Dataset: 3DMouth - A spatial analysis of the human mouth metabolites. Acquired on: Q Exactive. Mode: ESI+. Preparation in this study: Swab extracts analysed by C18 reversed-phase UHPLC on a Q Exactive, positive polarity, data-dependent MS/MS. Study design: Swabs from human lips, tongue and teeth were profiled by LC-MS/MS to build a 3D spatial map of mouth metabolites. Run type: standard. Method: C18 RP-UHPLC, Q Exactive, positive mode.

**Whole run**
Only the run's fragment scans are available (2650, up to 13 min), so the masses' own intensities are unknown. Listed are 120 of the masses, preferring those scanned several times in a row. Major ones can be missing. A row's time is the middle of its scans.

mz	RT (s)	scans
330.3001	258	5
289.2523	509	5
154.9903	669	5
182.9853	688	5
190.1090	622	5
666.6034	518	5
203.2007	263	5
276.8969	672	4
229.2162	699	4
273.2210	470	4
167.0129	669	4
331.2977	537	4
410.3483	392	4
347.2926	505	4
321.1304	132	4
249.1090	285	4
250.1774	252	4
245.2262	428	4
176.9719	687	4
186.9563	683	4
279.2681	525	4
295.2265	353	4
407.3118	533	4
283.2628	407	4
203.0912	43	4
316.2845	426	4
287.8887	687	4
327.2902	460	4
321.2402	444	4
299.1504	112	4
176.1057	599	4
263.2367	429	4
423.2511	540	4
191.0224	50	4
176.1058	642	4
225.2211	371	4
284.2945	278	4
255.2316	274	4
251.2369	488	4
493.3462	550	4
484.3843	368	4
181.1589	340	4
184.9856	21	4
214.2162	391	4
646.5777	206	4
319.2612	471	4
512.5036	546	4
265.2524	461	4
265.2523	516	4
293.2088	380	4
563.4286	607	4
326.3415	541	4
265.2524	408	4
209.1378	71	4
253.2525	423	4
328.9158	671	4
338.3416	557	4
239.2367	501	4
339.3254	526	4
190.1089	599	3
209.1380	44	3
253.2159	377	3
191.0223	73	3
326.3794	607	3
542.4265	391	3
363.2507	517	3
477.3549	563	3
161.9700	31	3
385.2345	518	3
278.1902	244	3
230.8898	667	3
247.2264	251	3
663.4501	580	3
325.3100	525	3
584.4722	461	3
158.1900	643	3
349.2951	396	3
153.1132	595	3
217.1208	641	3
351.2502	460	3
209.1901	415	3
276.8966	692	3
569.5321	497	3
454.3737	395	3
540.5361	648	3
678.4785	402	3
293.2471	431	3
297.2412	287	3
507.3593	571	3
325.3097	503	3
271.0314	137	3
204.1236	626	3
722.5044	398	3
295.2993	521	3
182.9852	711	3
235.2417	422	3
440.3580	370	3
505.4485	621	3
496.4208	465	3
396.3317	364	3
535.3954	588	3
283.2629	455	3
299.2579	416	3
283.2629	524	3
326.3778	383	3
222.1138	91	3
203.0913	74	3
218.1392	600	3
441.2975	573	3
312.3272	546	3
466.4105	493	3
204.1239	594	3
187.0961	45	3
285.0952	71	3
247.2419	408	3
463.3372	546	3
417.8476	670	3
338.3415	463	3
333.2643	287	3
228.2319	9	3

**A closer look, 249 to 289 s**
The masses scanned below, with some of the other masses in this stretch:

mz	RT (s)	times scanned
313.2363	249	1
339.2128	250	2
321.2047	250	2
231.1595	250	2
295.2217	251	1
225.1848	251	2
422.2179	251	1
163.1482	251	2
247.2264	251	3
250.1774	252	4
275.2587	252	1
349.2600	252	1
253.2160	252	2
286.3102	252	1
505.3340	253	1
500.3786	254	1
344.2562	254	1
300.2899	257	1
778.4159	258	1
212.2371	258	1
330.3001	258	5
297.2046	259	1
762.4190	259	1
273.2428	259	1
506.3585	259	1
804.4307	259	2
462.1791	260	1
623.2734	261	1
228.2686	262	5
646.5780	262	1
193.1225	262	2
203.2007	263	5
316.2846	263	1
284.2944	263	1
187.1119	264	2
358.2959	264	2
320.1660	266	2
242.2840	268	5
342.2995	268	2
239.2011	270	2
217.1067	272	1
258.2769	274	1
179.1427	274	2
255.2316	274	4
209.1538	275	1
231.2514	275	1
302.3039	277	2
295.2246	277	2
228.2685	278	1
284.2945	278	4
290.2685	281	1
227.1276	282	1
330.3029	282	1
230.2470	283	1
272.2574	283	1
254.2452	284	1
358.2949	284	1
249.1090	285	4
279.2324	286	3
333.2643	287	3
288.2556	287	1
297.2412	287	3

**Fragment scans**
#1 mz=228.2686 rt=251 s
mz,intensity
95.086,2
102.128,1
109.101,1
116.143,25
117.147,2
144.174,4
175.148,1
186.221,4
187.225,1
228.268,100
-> Peaks explained: 186.221 C12H28N+, 144.174 C9H22N+, 116.143 C7H18N+. The ion is C15H34N+. (p = 0.98) Likely class: Organonitrogen compounds.

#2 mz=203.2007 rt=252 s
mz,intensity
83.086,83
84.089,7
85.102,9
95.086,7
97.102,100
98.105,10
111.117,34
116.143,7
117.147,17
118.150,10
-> Assigned ions: 111.117 C8H15+, 97.102 C7H13+, 85.102 C6H13+, 83.086 C6H11+. C12H27O2+; most likely C12H26O2 as [M+H]+. No structure assigned. (p = 0.95). Likely class: Fatty Acyls.
Ranked candidates for C12H26O2 [M+H]+: 0.09 1,12-Dodecanediol, OCCCCCCCCCCCCO; 0.03 10-methylundecane-1,2-diol, CC(C)CCCCCCCC(O)CO; 0.88 other

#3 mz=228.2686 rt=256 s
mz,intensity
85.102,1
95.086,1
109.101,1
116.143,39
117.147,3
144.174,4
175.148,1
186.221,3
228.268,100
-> Assigned product ions: 186.221 C12H28N+, 144.174 C9H22N+, 116.143 C7H18N+. The ion is C15H34N+. (p = 0.98) Likely class: Organonitrogen compounds.

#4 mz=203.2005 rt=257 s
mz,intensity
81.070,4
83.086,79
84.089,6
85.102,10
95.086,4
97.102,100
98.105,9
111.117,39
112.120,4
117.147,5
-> C12H27O2+; most likely C12H26O2 as [M+H]+. No structure assigned. (p = 0.97). Likely class: Fatty Acyls.
Ranked candidates for C12H26O2 [M+H]+: 0.09 1,12-Dodecanediol, OCCCCCCCCCCCCO; 0.03 10-methylundecane-1,2-diol, CC(C)CCCCCCCC(O)CO; 0.88 other

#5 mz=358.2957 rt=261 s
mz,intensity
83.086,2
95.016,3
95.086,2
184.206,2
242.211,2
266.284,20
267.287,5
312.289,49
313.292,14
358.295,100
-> Ion formula probably C20H40NO4+. (p = 0.66)

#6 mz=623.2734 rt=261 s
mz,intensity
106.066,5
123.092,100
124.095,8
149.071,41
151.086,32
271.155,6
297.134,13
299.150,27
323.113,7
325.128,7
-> Fragments with one fitting formula: 123.092 C7H11N2+, 106.066 C7H8N+.

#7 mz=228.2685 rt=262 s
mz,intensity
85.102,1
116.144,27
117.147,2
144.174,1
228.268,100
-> The ion is C15H34N+. (p = 0.98)

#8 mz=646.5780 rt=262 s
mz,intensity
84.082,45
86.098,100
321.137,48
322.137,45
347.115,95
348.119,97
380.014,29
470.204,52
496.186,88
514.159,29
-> Not annotated.

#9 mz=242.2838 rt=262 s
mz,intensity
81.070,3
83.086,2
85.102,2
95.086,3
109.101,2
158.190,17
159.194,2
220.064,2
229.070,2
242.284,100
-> The ion is C16H36N+. (p = 0.99)

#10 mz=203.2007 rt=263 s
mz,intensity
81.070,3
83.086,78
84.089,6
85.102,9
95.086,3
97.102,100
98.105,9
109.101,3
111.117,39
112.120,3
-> C12H27O2+; most likely C12H26O2 as [M+H]+. No structure assigned. (p = 0.98). Likely class: Fatty Acyls.
Ranked candidates for C12H26O2 [M+H]+: 0.09 1,12-Dodecanediol, OCCCCCCCCCCCCO; 0.03 10-methylundecane-1,2-diol, CC(C)CCCCCCCC(O)CO; 0.88 other

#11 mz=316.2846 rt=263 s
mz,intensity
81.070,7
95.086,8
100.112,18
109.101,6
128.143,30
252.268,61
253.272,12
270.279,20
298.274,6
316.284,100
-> Peaks explained: 270.279 C17H36NO+, 252.268 C17H34N+, 128.143 C8H18N+. C18H38NO3+; most likely C18H37NO3 as [M+H]+. No structure assigned. (p = 0.84).
Ranked candidates for C18H37NO3 [M+H]+: 0.22 CCCCCCCCCCCCCCNC(C(=O)O)C(C)O; 0.78 other

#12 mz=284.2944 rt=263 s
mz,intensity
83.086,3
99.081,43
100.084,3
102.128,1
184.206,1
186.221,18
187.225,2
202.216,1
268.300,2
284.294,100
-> Fragments: 186.221 C12H28N+, 99.081 C6H11O+, 83.086 C6H11+. The ion is C18H38NO+. (p = 1.00)

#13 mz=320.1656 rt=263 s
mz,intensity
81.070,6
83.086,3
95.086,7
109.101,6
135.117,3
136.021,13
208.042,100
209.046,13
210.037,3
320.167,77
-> Fragments with one fitting formula: 109.101 C8H13+, 95.086 C7H11+, 81.070 C6H9+.

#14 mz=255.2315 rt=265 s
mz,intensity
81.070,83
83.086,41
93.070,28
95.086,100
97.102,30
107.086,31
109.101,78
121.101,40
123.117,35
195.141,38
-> Assigned product ions: 121.101 C9H13+, 109.101 C8H13+, 107.086 C8H11+, 95.086 C7H11+, 83.086 C6H11+, 81.070 C6H9+. The ion is C16H31O2+. (p = 1.00)

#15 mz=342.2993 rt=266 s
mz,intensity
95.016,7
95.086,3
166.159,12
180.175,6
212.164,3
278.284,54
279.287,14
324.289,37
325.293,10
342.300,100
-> Assigned product ions: 324.289 C20H38NO2+, 278.284 C19H36N+. C20H40NO3+; most likely C20H39NO3 as [M+H]+. No structure assigned. (p = 0.93)

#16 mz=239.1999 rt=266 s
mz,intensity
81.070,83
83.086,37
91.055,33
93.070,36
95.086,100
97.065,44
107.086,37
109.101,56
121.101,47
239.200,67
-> The ion is C15H27O2+. (p = 1.00)

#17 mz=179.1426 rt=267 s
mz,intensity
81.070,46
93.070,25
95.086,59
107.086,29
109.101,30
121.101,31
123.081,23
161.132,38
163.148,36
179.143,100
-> C12H19O+; most likely C12H18O as [M+H]+. No structure assigned. (p = 0.79)

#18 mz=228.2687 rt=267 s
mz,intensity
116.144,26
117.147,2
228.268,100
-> The ion is C15H34N+. (p = 1.00) Likely class: Organonitrogen compounds.

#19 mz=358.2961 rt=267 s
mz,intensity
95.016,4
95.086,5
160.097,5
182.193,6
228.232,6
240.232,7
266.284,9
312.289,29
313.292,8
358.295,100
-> Peaks explained: 312.289 C19H38NO2+, 240.232 C15H30NO+, 228.232 C14H30NO+, 95.086 C7H11+. Ion formula probably C20H40NO4+. (p = 0.66)

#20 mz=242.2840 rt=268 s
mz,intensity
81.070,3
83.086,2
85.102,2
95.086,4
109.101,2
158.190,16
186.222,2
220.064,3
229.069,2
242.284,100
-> Peaks explained: 158.190 C10H24N+, 83.086 C6H11+. The ion is C16H36N+. (p = 0.99) Likely class: Organonitrogen compounds.

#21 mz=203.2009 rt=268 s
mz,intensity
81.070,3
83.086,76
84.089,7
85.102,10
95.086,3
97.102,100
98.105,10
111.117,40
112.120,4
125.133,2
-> Peaks explained: 111.117 C8H15+, 97.102 C7H13+, 85.102 C6H13+, 83.086 C6H11+. C12H27O2+; most likely C12H26O2 as [M+H]+. No structure assigned. (p = 0.98). Likely class: Fatty Acyls.
Ranked candidates for C12H26O2 [M+H]+: 0.09 1,12-Dodecanediol, OCCCCCCCCCCCCO; 0.03 10-methylundecane-1,2-diol, CC(C)CCCCCCCC(O)CO; 0.88 other

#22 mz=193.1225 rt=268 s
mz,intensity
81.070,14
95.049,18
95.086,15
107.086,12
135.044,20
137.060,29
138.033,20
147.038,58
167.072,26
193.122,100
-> Losses from the precursor: C4H8 to 137.060. C12H17O2+; most likely C12H16O2 as [M+H]+. No structure assigned. (p = 0.77)

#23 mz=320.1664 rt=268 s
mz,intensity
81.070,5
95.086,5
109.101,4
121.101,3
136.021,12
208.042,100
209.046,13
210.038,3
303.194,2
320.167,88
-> Ranked ion formulas (unconfirmed): C18H26NO2S+ 0.28.

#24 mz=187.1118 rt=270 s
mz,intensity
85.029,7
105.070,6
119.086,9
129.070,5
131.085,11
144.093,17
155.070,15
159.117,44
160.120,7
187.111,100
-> Losses from the precursor: CO to 159.117. Fragment formulas: 159.117 C12H15+, 131.085 C10H11+, 119.086 C9H11+, 105.070 C8H9+. Ion formula probably C13H15O+. (p = 0.76)

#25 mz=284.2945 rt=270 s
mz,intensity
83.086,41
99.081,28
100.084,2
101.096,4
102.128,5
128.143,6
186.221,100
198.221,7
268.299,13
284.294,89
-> Ion formula probably C18H38NO+. A better scan would help confirm this. (p = 0.60)

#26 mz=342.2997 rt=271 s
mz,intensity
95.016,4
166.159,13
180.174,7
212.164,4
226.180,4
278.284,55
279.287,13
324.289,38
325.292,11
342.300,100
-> Peaks explained: 324.289 C20H38NO2+, 278.284 C19H36N+, 226.180 C13H24NO2+, 212.164 C12H22NO2+, 180.174 C12H22N+, 166.159 C11H20N+. C20H40NO3+; most likely C20H39NO3 as [M+H]+. No structure assigned. (p = 0.93)

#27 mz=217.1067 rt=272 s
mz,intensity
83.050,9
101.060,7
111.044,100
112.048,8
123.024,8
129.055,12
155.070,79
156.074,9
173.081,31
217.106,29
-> Tentatively Lactone G (AA-DEG), O=C1CCCCC(=O)OCCOCCO1 (C10H16O5, [M+H]+). (p = 0.61).
Ranked candidates for C10H16O5 [M+H]+: 0.61 Lactone G (AA-DEG), O=C1CCCCC(=O)OCCOCCO1; 0.39 other

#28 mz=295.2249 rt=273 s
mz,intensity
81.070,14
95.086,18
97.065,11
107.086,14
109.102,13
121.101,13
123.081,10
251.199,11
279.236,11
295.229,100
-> Fragments with one fitting formula: 121.101 C9H13+, 95.086 C7H11+, 81.070 C6H9+.

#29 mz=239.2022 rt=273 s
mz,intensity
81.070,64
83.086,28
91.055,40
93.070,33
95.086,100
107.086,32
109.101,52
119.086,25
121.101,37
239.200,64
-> Fragments with one fitting formula: 121.101 C9H13+, 109.101 C8H13+, 95.086 C7H11+, 93.070 C7H9+, 81.070 C6H9+.

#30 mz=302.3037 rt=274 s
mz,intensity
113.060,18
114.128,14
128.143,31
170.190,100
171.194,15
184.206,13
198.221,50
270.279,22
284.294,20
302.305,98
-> The ion is C18H40NO2+. (p = 0.98)

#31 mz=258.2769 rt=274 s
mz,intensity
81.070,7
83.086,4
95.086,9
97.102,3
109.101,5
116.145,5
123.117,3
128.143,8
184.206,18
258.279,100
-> Not annotated.

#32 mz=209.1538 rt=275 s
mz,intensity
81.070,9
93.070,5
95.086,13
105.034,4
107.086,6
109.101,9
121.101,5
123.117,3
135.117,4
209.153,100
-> Assigned ions: 109.101 C8H13+, 95.086 C7H11+. The ion is C13H21O2+. (p = 0.94)

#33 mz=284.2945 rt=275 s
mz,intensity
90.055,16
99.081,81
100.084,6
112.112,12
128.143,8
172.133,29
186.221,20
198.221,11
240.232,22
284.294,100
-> C18H38NO+; most likely C18H37NO as [M+H]+. No structure assigned. A better scan would help confirm this. (p = 0.82)

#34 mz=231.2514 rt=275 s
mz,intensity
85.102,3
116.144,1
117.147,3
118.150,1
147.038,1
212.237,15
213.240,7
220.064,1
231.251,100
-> Ion formula probably C14H32NO+. The selected precursor is its M+1 isotope peak. (p = 0.53)

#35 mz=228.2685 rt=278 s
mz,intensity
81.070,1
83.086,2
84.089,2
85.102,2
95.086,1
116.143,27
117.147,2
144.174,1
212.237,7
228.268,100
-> The ion is C15H34N+. (p = 0.98)

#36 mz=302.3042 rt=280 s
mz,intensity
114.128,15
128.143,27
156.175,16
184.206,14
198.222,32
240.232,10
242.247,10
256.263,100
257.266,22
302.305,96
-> Losses from the precursor: C2H6O to 256.263. Ion formula probably C18H40NO2+. A better scan would help confirm this. (p = 0.83)

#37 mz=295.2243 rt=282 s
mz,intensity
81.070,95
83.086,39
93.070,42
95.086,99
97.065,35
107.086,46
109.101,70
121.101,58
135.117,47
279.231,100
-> Fragments with one fitting formula: 95.086 C7H11+, 93.070 C7H9+, 83.086 C6H11+, 81.070 C6H9+.

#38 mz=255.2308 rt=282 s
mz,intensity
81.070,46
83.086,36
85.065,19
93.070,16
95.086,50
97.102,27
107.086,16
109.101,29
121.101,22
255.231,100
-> The ion is C16H31O2+. (p = 1.00)

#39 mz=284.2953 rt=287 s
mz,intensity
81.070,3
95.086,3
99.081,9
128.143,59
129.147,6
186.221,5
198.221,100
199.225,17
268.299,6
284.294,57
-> Fragment formulas: 198.221 C13H28N+, 128.143 C8H18N+. C18H38NO+; most likely C18H37NO as [M+H]+. No structure assigned. (p = 0.88)

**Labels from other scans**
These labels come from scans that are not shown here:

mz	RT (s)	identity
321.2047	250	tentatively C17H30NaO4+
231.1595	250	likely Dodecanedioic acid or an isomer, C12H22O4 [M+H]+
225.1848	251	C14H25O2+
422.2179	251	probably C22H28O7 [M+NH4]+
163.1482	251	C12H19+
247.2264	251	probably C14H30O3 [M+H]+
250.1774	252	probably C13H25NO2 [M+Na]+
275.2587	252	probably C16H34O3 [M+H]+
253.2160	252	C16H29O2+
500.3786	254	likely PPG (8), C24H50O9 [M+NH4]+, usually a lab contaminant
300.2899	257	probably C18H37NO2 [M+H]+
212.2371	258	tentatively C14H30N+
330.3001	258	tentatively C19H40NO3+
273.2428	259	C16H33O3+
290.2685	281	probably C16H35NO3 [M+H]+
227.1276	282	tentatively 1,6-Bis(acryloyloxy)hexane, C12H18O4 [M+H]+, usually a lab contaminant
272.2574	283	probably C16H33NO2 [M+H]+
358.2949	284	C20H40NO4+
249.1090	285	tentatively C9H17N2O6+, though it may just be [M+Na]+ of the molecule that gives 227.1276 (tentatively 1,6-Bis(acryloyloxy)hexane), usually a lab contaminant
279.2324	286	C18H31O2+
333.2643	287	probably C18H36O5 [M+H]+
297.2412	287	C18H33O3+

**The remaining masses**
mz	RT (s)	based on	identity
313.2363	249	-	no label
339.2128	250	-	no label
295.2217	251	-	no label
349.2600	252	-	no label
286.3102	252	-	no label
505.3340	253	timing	probably [M+Na]+ of the molecule that gives 500.3786 (likely PPG (8)), usually a lab contaminant
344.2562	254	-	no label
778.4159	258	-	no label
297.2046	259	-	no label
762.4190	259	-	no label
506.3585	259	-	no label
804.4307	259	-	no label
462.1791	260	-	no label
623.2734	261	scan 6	no label
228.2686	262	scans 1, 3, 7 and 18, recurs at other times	C15H34N+ (perhaps background, or a peak's tail)
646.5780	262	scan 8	no label
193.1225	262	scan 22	probably C12H16O2 [M+H]+
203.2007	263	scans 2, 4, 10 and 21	probably C12H26O2 [M+H]+
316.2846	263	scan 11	probably C18H37NO3 [M+H]+
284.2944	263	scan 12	C18H38NO+
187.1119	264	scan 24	tentatively C13H15O+
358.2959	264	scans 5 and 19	tentatively C20H40NO4+
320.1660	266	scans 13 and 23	no label
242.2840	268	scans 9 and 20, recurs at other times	C16H36N+ (perhaps background, or a peak's tail)
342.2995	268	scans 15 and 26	probably C20H39NO3 [M+H]+
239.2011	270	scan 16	C15H27O2+
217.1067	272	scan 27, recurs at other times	tentatively Lactone G (AA-DEG), C10H16O5 [M+H]+, usually a lab contaminant (perhaps background, or a peak's tail)
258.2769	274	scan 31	no label
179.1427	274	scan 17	probably C12H18O [M+H]+
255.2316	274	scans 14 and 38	C16H31O2+
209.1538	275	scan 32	C13H21O2+
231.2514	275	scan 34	perhaps an isotope peak of C14H32NO+
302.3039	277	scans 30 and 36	C18H40NO2+
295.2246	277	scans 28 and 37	no label
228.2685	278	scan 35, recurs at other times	C15H34N+ (perhaps background, or a peak's tail)
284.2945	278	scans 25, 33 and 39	probably C18H37NO [M+H]+
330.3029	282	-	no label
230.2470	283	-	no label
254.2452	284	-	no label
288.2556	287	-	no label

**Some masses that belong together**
- At 254 s, 2 masses probably come from one molecule, likely PPG (8) (C24H50O9), usually a lab contaminant: 500.3786 [M+NH4]+ and 505.3340 [M+Na]+.